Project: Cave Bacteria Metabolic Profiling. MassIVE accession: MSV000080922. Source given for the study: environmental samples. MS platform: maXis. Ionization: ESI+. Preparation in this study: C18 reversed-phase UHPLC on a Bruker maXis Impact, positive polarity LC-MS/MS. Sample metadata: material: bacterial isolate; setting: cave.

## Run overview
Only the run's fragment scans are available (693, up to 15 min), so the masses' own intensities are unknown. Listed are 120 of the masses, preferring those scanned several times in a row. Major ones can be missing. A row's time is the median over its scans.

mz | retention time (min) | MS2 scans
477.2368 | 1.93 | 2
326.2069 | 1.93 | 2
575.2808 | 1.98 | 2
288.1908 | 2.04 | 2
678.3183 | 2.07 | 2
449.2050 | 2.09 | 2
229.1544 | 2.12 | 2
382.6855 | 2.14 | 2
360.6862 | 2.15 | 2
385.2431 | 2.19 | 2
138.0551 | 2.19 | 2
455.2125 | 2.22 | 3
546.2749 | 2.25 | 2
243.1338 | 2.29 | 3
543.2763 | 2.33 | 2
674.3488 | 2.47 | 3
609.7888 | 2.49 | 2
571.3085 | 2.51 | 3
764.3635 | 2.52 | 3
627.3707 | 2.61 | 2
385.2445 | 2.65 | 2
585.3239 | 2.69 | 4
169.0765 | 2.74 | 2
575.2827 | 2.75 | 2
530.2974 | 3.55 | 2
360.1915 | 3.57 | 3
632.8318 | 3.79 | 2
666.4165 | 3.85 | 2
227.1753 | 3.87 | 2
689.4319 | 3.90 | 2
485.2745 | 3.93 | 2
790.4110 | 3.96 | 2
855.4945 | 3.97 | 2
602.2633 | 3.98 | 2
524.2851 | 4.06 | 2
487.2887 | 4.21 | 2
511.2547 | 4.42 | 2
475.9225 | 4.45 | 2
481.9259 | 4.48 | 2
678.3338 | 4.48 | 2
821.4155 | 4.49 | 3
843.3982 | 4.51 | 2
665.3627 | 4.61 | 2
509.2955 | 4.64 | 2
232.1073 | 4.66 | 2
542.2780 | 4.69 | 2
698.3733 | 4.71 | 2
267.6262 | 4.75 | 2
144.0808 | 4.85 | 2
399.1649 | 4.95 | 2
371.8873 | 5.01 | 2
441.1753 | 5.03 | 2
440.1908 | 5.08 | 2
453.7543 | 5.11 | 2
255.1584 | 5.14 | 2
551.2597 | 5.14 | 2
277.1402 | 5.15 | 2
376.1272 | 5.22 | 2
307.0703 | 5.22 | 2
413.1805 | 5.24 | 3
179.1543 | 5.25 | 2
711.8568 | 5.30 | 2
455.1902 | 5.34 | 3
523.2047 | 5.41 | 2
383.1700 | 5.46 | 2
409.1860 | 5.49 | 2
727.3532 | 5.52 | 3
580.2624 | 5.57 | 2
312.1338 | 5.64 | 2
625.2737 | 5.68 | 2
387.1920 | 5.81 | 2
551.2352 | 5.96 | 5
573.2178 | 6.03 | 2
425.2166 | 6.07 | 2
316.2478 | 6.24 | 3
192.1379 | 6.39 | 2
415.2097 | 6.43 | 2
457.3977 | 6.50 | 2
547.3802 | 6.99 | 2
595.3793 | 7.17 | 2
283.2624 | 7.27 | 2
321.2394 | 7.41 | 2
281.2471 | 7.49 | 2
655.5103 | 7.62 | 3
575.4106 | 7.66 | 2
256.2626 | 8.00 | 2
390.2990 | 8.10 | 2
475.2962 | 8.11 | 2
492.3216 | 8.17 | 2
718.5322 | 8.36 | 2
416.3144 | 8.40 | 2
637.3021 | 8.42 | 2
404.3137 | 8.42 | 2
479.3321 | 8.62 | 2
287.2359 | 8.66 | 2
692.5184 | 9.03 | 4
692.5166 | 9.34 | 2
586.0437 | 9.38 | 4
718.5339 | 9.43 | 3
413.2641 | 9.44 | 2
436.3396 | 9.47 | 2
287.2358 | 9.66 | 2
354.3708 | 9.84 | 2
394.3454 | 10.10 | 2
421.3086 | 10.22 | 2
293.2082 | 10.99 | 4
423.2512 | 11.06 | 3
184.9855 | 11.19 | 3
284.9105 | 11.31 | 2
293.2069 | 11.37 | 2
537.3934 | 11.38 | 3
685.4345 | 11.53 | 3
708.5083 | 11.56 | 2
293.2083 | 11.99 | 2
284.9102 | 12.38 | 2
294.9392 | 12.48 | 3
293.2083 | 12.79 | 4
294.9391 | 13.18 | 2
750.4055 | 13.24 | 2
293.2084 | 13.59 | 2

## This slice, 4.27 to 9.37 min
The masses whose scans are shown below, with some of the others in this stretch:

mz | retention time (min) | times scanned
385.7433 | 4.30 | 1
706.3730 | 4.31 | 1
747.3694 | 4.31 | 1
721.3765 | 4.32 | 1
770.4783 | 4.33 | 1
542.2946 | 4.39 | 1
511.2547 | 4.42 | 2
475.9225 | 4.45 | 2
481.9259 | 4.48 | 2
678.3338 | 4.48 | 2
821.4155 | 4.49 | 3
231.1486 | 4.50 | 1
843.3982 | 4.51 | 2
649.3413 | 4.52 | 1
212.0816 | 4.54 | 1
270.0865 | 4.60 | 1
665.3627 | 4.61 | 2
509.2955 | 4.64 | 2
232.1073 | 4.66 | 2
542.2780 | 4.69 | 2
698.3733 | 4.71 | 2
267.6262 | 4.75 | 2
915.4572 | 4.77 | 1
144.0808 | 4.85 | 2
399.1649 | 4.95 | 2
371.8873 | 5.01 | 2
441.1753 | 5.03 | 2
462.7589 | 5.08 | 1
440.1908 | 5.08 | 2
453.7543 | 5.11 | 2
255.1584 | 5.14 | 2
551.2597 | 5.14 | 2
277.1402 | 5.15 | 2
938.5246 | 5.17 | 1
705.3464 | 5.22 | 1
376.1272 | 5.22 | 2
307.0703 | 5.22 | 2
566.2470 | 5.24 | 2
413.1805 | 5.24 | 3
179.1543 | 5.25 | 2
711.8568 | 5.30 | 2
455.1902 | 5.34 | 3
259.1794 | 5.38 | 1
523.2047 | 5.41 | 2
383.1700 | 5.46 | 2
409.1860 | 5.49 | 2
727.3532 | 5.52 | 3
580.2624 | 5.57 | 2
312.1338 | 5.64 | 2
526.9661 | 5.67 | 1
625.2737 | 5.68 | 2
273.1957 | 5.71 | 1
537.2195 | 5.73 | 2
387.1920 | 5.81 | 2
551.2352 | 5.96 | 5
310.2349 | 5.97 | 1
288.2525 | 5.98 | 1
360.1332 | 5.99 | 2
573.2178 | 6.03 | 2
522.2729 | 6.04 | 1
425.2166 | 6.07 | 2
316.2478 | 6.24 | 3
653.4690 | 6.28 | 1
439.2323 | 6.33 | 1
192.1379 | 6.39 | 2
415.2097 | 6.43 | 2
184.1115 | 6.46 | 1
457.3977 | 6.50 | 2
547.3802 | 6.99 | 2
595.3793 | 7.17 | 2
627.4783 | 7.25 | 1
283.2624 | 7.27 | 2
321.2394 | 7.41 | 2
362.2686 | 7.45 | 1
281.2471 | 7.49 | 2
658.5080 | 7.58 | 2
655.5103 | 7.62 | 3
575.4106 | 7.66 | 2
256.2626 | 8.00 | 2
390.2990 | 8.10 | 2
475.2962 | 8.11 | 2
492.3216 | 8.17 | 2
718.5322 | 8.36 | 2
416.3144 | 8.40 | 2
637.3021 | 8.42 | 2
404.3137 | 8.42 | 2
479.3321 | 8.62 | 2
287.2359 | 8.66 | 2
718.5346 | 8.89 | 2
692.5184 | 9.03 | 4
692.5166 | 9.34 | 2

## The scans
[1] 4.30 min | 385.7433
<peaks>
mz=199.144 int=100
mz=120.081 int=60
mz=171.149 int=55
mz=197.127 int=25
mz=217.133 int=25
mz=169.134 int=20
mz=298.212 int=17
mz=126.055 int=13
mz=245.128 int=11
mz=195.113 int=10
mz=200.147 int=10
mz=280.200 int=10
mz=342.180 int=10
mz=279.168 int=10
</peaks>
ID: Unknown.

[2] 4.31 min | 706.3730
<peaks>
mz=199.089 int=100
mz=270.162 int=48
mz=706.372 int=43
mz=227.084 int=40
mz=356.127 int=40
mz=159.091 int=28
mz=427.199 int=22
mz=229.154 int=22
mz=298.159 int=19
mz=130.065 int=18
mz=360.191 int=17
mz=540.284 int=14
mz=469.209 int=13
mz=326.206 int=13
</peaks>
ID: Unassigned.

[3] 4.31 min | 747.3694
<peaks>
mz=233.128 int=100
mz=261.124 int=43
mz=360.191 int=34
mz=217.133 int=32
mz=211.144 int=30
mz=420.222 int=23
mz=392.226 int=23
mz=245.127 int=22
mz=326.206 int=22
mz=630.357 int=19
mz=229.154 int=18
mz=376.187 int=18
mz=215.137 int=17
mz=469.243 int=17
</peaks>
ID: Ion C39H51N6O9+, likely [M+H]+ of C39H50N6O9; structure open. (p = 0.87). Likely class: Polypeptides. A better scan would help confirm this.
Peak formulas, by exact mass: 211.144 = C11H19N2O2+ | 217.133 = C13H17N2O+ | 229.154 = C11H21N2O3+ | 233.128 = C13H17N2O2+ | 261.124 = C14H17N2O3+

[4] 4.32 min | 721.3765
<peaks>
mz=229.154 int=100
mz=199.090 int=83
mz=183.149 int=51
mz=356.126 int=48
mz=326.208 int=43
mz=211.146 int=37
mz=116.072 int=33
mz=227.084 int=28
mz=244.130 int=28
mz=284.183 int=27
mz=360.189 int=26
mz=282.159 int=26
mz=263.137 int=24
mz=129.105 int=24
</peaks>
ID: Fragments with one fitting formula: 116.072 C5H10NO2+.

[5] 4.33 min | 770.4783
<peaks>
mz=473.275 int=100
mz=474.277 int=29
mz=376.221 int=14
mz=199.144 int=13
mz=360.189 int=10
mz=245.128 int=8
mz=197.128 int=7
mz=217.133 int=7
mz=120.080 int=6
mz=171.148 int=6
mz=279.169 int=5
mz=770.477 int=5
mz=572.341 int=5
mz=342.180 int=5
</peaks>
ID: Ion C40H64N7O8+, likely [M+H]+ of C40H63N7O8; structure open. (p = 0.95). Likely class: Polypeptides.
Candidates for C40H63N7O8 [M+H]+, with the chance of each: CC(C)CC(NC(=O)C(Cc1ccccc1)NC(=O)C1CCCN1C(=O)C1CCCN1C(=O)C(NC(=O)C(NC(=O)C(N)C(C)C)C(C)C)C(C)C)C(=O)O (in silico) 0.15 | other 0.85
Peak formulas, by exact mass: 120.080 = C8H10N+ | 197.128 = C10H17N2O2+ | 199.144 = C10H19N2O2+ | 217.133 = C13H17N2O+ | 245.128 = C14H17N2O2+ | 770.477 = C40H64N7O8+ precursor

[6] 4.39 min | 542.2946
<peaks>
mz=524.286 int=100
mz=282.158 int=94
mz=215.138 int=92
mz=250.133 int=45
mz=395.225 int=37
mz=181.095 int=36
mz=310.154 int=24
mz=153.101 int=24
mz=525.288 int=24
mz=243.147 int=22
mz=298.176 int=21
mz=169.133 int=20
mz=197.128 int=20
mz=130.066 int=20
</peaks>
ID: Losses from the precursor: H2O to 524.286.

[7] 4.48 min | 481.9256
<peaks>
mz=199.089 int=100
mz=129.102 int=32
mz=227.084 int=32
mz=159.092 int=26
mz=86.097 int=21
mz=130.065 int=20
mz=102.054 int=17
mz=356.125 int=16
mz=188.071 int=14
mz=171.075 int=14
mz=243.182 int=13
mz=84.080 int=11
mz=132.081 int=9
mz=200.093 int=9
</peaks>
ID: Fragments with one fitting formula: 102.054 C4H8NO2+, 86.097 C5H12N+, 84.080 C5H10N+. Commonly read as 86.097 (leucine or isoleucine immonium), though other structures fit.

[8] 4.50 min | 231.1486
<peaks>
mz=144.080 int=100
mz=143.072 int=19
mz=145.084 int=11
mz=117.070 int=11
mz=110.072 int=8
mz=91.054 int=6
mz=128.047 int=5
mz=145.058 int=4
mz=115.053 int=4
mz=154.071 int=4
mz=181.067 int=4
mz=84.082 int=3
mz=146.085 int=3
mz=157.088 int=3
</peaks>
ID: Ion C14H19N2O+, likely [M+H]+ of C14H18N2O; structure open. (p = 0.91). Likely class: Indoles and derivatives.
Candidates for C14H18N2O [M+H]+, with the chance of each: N-[2-(1H-indol-3-yl)ethyl]-2-methylpropanamide, CC(C)C(=O)NCCc1c[nH]c2ccccc12 0.07 | tryptamine-C4:0, CCCC(=O)NCCc1c[nH]c2ccccc12 0.06 | other 0.87
Peak formulas, by exact mass: 91.054 = C7H7+ | 115.053 = C9H7+ | 117.070 = C9H9+ | 144.080 = C10H10N+

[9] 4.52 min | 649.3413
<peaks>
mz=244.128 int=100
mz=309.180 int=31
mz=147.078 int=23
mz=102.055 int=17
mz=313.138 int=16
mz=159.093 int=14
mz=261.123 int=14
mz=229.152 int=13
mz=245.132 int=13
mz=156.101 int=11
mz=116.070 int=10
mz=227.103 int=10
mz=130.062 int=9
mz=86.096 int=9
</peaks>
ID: Fragments with one fitting formula: 116.070 C5H10NO2+, 102.055 C4H8NO2+, 86.096 C5H12N+.

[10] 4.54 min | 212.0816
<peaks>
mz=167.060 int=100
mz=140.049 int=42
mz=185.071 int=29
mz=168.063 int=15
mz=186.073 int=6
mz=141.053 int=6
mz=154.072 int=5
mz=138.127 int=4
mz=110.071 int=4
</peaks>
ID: Ion C12H10N3O+, likely [M+H]+ of C12H9N3O; structure open. (p = 1.00).
Candidates for C12H9N3O [M+H]+, with the chance of each: 9H-Pyrido[3,4-b]indole-1-carboxamide, NC(=O)c1nccc2c1[nH]c1ccccc12 0.45 | 9H-pyrido[3,4-b]indole-3-carboxamide, NC(=O)c1cc2c(cn1)[nH]c1ccccc12 0.14 | 1H-indeno[1,2-b]pyrazine-2-carboxamide, NC(=O)c1cnc2c3ccccc3cc-2[nH]1 0.04 | other 0.37
Peak formulas, by exact mass: 140.049 = C10H6N+ | 167.060 = C11H7N2+ | 185.071 = C11H9N2O+

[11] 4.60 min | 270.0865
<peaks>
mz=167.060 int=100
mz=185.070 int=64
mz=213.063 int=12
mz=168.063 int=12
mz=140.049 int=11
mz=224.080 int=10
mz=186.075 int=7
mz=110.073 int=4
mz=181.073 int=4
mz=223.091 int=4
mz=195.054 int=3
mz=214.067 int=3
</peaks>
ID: Ion C14H12N3O3+, likely [M+H]+ of C14H11N3O3; structure open. (p = 0.97).
Candidates for C14H11N3O3 [M+H]+, with the chance of each: O=C(O)CNC(=O)c1cc2c(cn1)[nH]c1ccccc12 (in silico) 0.09 | O=C(O)CNC(=O)c1nccc2c1[nH]c1ccccc12 (in silico) 0.08 | other 0.83
Peak formulas, by exact mass: 140.049 = C10H6N+ | 167.060 = C11H7N2+ | 185.070 = C11H9N2O+ | 224.080 = C13H10N3O+

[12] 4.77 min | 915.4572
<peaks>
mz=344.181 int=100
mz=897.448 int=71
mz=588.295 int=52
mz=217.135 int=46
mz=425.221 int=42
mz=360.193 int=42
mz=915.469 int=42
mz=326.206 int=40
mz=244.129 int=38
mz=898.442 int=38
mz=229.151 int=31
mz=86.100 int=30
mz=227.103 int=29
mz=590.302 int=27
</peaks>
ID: Losses from the precursor: H2O to 897.448.

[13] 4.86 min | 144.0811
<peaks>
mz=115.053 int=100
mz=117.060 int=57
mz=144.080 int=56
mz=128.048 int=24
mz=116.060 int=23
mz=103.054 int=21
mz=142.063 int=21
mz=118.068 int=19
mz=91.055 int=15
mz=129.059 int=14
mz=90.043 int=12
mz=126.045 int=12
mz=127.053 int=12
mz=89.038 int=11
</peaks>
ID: The ion is C10H10N+. (p = 1.00).
Peak formulas, by exact mass: 89.038 = C7H5+ | 91.055 = C7H7+ | 103.054 = C8H7+ | 115.053 = C9H7+ | 127.053 = C10H7+ | 128.048 = C9H6N+ | 144.080 = C10H10N+ precursor

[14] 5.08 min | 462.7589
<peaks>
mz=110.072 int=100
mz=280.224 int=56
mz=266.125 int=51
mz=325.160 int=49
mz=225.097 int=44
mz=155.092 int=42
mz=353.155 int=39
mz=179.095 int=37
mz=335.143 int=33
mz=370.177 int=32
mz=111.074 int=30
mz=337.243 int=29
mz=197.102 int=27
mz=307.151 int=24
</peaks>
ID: Unassigned.

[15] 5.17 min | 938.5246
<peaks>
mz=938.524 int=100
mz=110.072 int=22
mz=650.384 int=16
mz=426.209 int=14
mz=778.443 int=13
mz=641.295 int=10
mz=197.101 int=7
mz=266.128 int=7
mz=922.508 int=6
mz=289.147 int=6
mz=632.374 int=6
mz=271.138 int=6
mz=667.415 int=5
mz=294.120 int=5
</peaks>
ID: Ion C42H72N11O13+, likely [M+H]+ of C42H71N11O13; structure open. A better scan would help confirm this. (p = 0.73).
Peak formulas, by exact mass: 110.072 = C5H8N3+ | 922.508 = C41H68N11O13+ | 938.524 = C42H72N11O13+ precursor

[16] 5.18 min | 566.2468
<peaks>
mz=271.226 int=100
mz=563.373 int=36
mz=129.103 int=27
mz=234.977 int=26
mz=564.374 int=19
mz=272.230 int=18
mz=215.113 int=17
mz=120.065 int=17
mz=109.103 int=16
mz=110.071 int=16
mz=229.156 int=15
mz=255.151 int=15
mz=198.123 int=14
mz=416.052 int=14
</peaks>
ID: Fragments with one fitting formula: 120.065 C4H10NO3+, 109.103 C8H13+.

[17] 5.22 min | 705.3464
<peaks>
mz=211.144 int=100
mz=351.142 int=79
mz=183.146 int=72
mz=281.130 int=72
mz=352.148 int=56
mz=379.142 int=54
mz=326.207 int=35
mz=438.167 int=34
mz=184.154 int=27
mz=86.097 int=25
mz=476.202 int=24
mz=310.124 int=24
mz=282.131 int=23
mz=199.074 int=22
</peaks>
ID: Fragments with one fitting formula: 86.097 C5H12N+. Commonly read as 86.097 (leucine or isoleucine immonium), though other structures fit.

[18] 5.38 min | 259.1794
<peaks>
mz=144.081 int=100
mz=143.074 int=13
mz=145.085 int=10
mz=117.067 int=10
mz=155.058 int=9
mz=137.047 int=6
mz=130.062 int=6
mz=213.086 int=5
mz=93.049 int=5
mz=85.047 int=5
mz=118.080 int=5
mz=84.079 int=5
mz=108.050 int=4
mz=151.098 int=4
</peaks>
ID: Ion C16H23N2O+, likely [M+H]+ of C16H22N2O; structure open. (p = 0.95).
Peak formulas, by exact mass: 84.079 = C5H10N+ | 144.081 = C10H10N+

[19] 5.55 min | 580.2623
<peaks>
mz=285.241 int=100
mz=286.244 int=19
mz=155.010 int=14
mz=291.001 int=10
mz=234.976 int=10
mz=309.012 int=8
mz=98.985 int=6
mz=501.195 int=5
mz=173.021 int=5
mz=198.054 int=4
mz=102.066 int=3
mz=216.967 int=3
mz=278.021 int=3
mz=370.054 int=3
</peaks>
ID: The ion is C22H48NO12P2+. (p = 0.91). Likely class: Glycerophospholipids.
Peak formulas, by exact mass: 98.985 = H4O4P+ | 155.010 = C3H8O5P+ | 173.021 = C3H10O6P+ | 234.976 = C3H9O8P2+ | 285.241 = C17H33O3+

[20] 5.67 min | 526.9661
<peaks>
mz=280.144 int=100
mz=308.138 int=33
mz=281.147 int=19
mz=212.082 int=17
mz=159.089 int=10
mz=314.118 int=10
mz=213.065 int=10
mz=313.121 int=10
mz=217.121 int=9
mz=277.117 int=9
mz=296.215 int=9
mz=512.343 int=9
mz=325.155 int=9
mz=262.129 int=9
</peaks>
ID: No annotation.

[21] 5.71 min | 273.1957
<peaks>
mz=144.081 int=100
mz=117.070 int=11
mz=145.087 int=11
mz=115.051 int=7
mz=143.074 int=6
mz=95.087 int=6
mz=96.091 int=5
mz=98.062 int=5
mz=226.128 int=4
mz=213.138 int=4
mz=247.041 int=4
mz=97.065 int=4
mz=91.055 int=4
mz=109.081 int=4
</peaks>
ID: Ion C17H25N2O+, likely [M+H]+ of C17H24N2O; structure open. (p = 0.96).
Peak formulas, by exact mass: 95.087 = C7H11+ | 98.062 = C5H8NO+ | 117.070 = C9H9+ | 144.081 = C10H10N+ | 213.138 = C14H17N2+

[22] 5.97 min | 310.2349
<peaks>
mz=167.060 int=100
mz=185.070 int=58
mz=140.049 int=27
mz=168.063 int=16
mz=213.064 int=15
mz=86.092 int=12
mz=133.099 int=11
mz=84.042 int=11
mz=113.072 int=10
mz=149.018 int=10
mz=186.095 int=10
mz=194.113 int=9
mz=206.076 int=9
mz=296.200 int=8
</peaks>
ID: Tentative composition C16H33NNaO3+. This ion alone may not settle the call. Much of the strong signal is not assigned to this ion.

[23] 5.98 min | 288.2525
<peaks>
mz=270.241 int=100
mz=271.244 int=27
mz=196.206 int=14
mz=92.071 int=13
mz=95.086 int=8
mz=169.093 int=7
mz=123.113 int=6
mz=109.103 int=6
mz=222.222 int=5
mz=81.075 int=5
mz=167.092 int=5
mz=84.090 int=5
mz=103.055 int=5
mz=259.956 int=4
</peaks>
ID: The ion is C16H34NO3+. (p = 0.91).
Peak formulas, by exact mass: 92.071 = C3H10NO2+ | 95.086 = C7H11+ | 103.055 = C8H7+ | 109.103 = C8H13+ | 196.206 = C13H26N+ | 222.222 = C15H28N+ | 270.241 = C16H32NO2+

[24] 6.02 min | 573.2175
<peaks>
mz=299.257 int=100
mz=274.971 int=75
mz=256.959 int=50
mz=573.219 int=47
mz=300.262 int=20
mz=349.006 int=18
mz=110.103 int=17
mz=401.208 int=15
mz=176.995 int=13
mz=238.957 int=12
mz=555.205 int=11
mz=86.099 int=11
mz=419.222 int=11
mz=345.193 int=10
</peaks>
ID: Ranked ion formulas (unconfirmed): C28H37N4O5S2+, score 0.19. Losses from the precursor: H2O to 555.205.

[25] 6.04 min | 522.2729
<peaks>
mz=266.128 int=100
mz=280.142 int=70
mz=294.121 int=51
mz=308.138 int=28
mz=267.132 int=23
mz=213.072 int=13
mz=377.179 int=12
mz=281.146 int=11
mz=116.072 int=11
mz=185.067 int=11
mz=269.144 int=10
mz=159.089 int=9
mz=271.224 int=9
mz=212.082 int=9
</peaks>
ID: Tentative composition C28H36N5O5+. A better scan would help confirm this. (p = 0.73).
Peak formulas, by exact mass: 116.072 = C5H10NO2+ | 159.089 = C5H11N4O2+ | 185.067 = C6H9N4O3+ | 212.082 = C12H10N3O+ | 213.072 = C17H9+

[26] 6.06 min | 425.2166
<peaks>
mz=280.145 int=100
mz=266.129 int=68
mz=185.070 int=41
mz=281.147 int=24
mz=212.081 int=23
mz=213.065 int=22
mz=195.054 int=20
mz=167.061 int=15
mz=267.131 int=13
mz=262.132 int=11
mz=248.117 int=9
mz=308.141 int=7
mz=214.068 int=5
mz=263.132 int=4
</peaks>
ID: Ion C23H29N4O4+, likely [M+H]+ of C23H28N4O4; structure open. (p = 0.98). Likely class: Carboxylic acids and derivatives.
Candidates for C23H28N4O4 [M+H]+, with the chance of each: CC(C)CC(NC(=O)c1cc2c(cn1)[nH]c1ccccc12)C(=O)NC(C(=O)O)C(C)C 0.22 | CCC(C)C(NC(=O)c1cc2c(cn1)[nH]c1ccccc12)C(=O)NC(C(=O)O)C(C)C 0.19 | other 0.59
Peak formulas, by exact mass: 167.061 = C11H7N2+ | 185.070 = C11H9N2O+ | 195.054 = C12H7N2O+ | 212.081 = C12H10N3O+ | 213.065 = C12H9N2O2+ | 248.117 = C16H14N3+ | 266.129 = C16H16N3O+ | 280.145 = C17H18N3O+ | 308.141 = C18H18N3O2+

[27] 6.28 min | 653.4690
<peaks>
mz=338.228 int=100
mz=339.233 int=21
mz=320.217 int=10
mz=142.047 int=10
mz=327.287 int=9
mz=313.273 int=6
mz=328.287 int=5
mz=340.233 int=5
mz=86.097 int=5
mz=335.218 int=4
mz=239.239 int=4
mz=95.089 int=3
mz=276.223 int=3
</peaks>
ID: Ion C34H66N2NaO8+, likely [2M+Na]+ of C17H33NO4; structure open. (p = 0.92). Likely class: Carboxylic acids and derivatives. This ion alone may not settle the call.
Peak formulas, by exact mass: 86.097 = C5H12N+ | 142.047 = C4H9NNaO3+ | 313.273 = C19H37O3+ | 320.217 = C17H31NNaO3+ | 327.287 = C20H39O3+ | 338.228 = C17H33NNaO4+

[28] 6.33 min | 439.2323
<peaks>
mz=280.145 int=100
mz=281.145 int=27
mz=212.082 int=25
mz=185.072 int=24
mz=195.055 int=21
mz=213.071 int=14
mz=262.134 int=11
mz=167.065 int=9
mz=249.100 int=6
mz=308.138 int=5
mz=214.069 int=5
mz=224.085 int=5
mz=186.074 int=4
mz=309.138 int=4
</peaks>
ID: Ion C24H31N4O4+, likely [M+H]+ of C24H30N4O4; structure open. (p = 0.95).
Peak formulas, by exact mass: 185.072 = C11H9N2O+ | 195.055 = C12H7N2O+ | 212.082 = C12H10N3O+ | 213.071 = C17H9+ | 262.134 = C17H16N3+ | 280.145 = C17H18N3O+ | 308.138 = C18H18N3O2+

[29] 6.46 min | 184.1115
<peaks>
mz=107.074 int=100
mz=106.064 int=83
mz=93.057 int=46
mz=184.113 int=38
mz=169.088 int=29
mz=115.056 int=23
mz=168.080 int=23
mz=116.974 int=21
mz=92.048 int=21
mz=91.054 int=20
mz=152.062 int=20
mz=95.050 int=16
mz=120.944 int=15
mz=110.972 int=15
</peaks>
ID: Ion C13H14N+, likely [M+H]+ of C13H13N; structure open. (p = 0.98).
Candidates for C13H13N [M+H]+, with the chance of each: 3-Methyl-N-phenylaniline, Cc1cccc(Nc2ccccc2)c1 0.43 | 4-methyl-N-phenylaniline, Cc1ccc(Nc2ccccc2)cc1 0.20 | other 0.37
Peak formulas, by exact mass: 91.054 = C7H7+ | 92.048 = C6H6N+ | 106.064 = C7H8N+ | 115.056 = C9H7+ | 168.080 = C12H10N+ | 184.113 = C13H14N+ precursor

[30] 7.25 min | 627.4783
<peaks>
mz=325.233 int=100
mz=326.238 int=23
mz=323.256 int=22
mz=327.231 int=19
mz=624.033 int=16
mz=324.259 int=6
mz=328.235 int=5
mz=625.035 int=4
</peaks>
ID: Tentative composition C34H68NaO8+. (p = 0.76).
Peak formulas, by exact mass: 325.233 = C17H34NaO4+

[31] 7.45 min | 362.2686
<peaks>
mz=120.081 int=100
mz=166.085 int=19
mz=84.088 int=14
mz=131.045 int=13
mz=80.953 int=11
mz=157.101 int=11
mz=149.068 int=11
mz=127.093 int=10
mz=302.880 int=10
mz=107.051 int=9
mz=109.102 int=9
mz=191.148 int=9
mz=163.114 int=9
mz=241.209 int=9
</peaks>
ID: Ion C22H36NO3+, likely [M+H]+ of C22H35NO3; structure open. (p = 0.80).
Peak formulas, by exact mass: 109.102 = C8H13+ | 120.081 = C8H10N+ | 157.101 = C12H13+ | 166.085 = C9H12NO2+

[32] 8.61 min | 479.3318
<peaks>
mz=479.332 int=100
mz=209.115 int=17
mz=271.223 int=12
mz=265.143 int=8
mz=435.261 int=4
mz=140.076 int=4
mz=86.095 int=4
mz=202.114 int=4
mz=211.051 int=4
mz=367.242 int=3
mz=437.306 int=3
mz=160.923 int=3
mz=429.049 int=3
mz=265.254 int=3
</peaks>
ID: Fragments with one fitting formula: 86.095 C5H12N+. Commonly read as 86.095 (leucine or isoleucine immonium), though other structures fit.

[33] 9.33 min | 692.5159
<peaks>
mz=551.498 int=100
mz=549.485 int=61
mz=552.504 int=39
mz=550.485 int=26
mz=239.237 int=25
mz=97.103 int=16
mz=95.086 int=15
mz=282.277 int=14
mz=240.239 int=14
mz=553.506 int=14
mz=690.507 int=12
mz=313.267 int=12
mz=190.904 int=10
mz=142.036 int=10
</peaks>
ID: Ion C37H75NO8P+, likely [M+H]+ of C37H74NO8P; structure open. (p = 0.79).
Peak formulas, by exact mass: 95.086 = C7H11+ | 97.103 = C7H13+ | 239.237 = C16H31O+ | 282.277 = C18H36NO+ | 550.485 = C34H64NO4+

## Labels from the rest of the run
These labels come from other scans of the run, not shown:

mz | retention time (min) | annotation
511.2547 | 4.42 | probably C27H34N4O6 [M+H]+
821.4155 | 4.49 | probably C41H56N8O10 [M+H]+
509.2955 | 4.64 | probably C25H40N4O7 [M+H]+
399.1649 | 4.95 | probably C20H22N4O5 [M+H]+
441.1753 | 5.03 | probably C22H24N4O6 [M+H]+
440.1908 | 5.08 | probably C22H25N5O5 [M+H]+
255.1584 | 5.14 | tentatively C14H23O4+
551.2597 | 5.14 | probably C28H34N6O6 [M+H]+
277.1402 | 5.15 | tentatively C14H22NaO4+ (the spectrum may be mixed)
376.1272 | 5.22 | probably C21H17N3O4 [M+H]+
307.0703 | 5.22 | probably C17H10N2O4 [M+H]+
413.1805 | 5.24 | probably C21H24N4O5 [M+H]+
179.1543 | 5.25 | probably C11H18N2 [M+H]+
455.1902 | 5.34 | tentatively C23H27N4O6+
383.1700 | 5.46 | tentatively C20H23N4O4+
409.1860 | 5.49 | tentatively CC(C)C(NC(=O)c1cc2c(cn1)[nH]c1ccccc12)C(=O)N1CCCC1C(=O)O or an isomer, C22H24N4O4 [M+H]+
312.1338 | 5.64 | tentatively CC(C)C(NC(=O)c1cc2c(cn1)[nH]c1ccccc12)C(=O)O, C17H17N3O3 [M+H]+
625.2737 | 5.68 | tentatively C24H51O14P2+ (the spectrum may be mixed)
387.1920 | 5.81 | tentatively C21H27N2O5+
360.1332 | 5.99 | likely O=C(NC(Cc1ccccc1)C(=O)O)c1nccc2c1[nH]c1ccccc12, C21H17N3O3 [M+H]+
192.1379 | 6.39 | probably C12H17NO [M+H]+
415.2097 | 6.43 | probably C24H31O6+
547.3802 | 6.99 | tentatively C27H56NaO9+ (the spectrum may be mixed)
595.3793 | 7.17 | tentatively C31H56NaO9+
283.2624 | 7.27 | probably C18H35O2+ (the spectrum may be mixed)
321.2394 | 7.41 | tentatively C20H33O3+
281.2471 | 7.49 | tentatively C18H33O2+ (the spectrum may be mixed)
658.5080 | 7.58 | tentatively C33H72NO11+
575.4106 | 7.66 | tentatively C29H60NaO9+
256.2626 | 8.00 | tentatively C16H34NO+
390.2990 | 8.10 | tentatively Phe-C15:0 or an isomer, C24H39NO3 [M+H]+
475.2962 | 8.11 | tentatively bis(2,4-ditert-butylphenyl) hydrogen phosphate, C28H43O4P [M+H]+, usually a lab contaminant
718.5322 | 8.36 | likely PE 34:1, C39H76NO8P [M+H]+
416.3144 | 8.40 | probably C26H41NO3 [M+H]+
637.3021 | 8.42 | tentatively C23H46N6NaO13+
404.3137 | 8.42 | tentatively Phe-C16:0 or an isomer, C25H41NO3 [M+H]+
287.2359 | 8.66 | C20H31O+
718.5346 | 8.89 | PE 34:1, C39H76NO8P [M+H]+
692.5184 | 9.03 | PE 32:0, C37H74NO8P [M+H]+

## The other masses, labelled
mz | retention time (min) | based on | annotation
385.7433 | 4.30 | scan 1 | no label
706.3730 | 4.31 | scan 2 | no label
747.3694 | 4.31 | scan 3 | probably C39H50N6O9 [M+H]+
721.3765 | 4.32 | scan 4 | no label
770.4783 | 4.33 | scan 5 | probably C40H63N7O8 [M+H]+
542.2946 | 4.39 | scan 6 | no label
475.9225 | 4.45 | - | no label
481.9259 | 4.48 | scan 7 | no label
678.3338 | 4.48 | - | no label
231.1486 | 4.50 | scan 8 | probably C14H18N2O [M+H]+
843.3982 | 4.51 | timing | probably [M+Na]+ of the molecule that gives 821.4155 (C41H56N8O10)
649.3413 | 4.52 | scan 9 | no label
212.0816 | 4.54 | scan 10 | probably C12H9N3O [M+H]+
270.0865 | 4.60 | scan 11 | probably C14H11N3O3 [M+H]+
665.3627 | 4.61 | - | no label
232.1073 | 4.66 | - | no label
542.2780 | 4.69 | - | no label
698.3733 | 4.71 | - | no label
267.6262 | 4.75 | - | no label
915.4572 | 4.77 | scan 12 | no label
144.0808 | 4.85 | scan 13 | C10H10N+
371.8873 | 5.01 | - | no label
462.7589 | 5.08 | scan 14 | no label
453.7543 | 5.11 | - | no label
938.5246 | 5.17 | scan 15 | probably C42H71N11O13 [M+H]+
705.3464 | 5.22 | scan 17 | no label
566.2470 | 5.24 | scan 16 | no label
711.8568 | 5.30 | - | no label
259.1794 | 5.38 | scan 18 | probably C16H22N2O [M+H]+
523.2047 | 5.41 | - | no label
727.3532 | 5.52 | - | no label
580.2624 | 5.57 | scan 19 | C22H48NO12P2+
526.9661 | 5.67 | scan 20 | no label
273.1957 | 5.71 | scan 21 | probably C17H24N2O [M+H]+
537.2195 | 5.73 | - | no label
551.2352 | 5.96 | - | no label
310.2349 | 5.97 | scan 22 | tentatively C16H33NNaO3+ (the spectrum may be mixed)
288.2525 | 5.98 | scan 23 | C16H34NO3+
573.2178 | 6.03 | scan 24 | no label
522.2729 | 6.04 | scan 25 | tentatively C28H36N5O5+
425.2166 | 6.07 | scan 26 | probably C23H28N4O4 [M+H]+
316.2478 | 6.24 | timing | probably [M+H]+ of the molecule that gives 653.4690 (C17H33NO4)
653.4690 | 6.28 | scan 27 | probably C17H33NO4 [2M+Na]+
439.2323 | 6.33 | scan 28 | probably C24H30N4O4 [M+H]+
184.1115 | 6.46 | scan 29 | probably C13H13N [M+H]+
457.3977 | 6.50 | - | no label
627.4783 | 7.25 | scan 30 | tentatively C34H68NaO8+
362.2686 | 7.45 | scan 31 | probably C22H35NO3 [M+H]+
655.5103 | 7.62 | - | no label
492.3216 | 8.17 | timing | probably [M+NH4]+ of the molecule that gives 475.2962 (C28H43O4P), usually a lab contaminant
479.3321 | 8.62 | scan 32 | no label
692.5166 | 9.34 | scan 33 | probably C37H74NO8P [M+H]+

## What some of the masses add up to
- At 4.49 min, 2 masses probably come from one molecule, C41H56N8O10: 821.4155 [M+H]+ and 843.3982 [M+Na]+.
- At 6.28 min, 2 masses probably come from one molecule, C17H33NO4: 653.4690 [2M+Na]+ and 316.2478 [M+H]+.
- At 8.11 min, 2 masses probably come from one molecule, tentatively bis(2,4-ditert-butylphenyl) hydrogen phosphate (C28H43O4P), usually a lab contaminant: 475.2962 [M+H]+ and 492.3216 [M+NH4]+.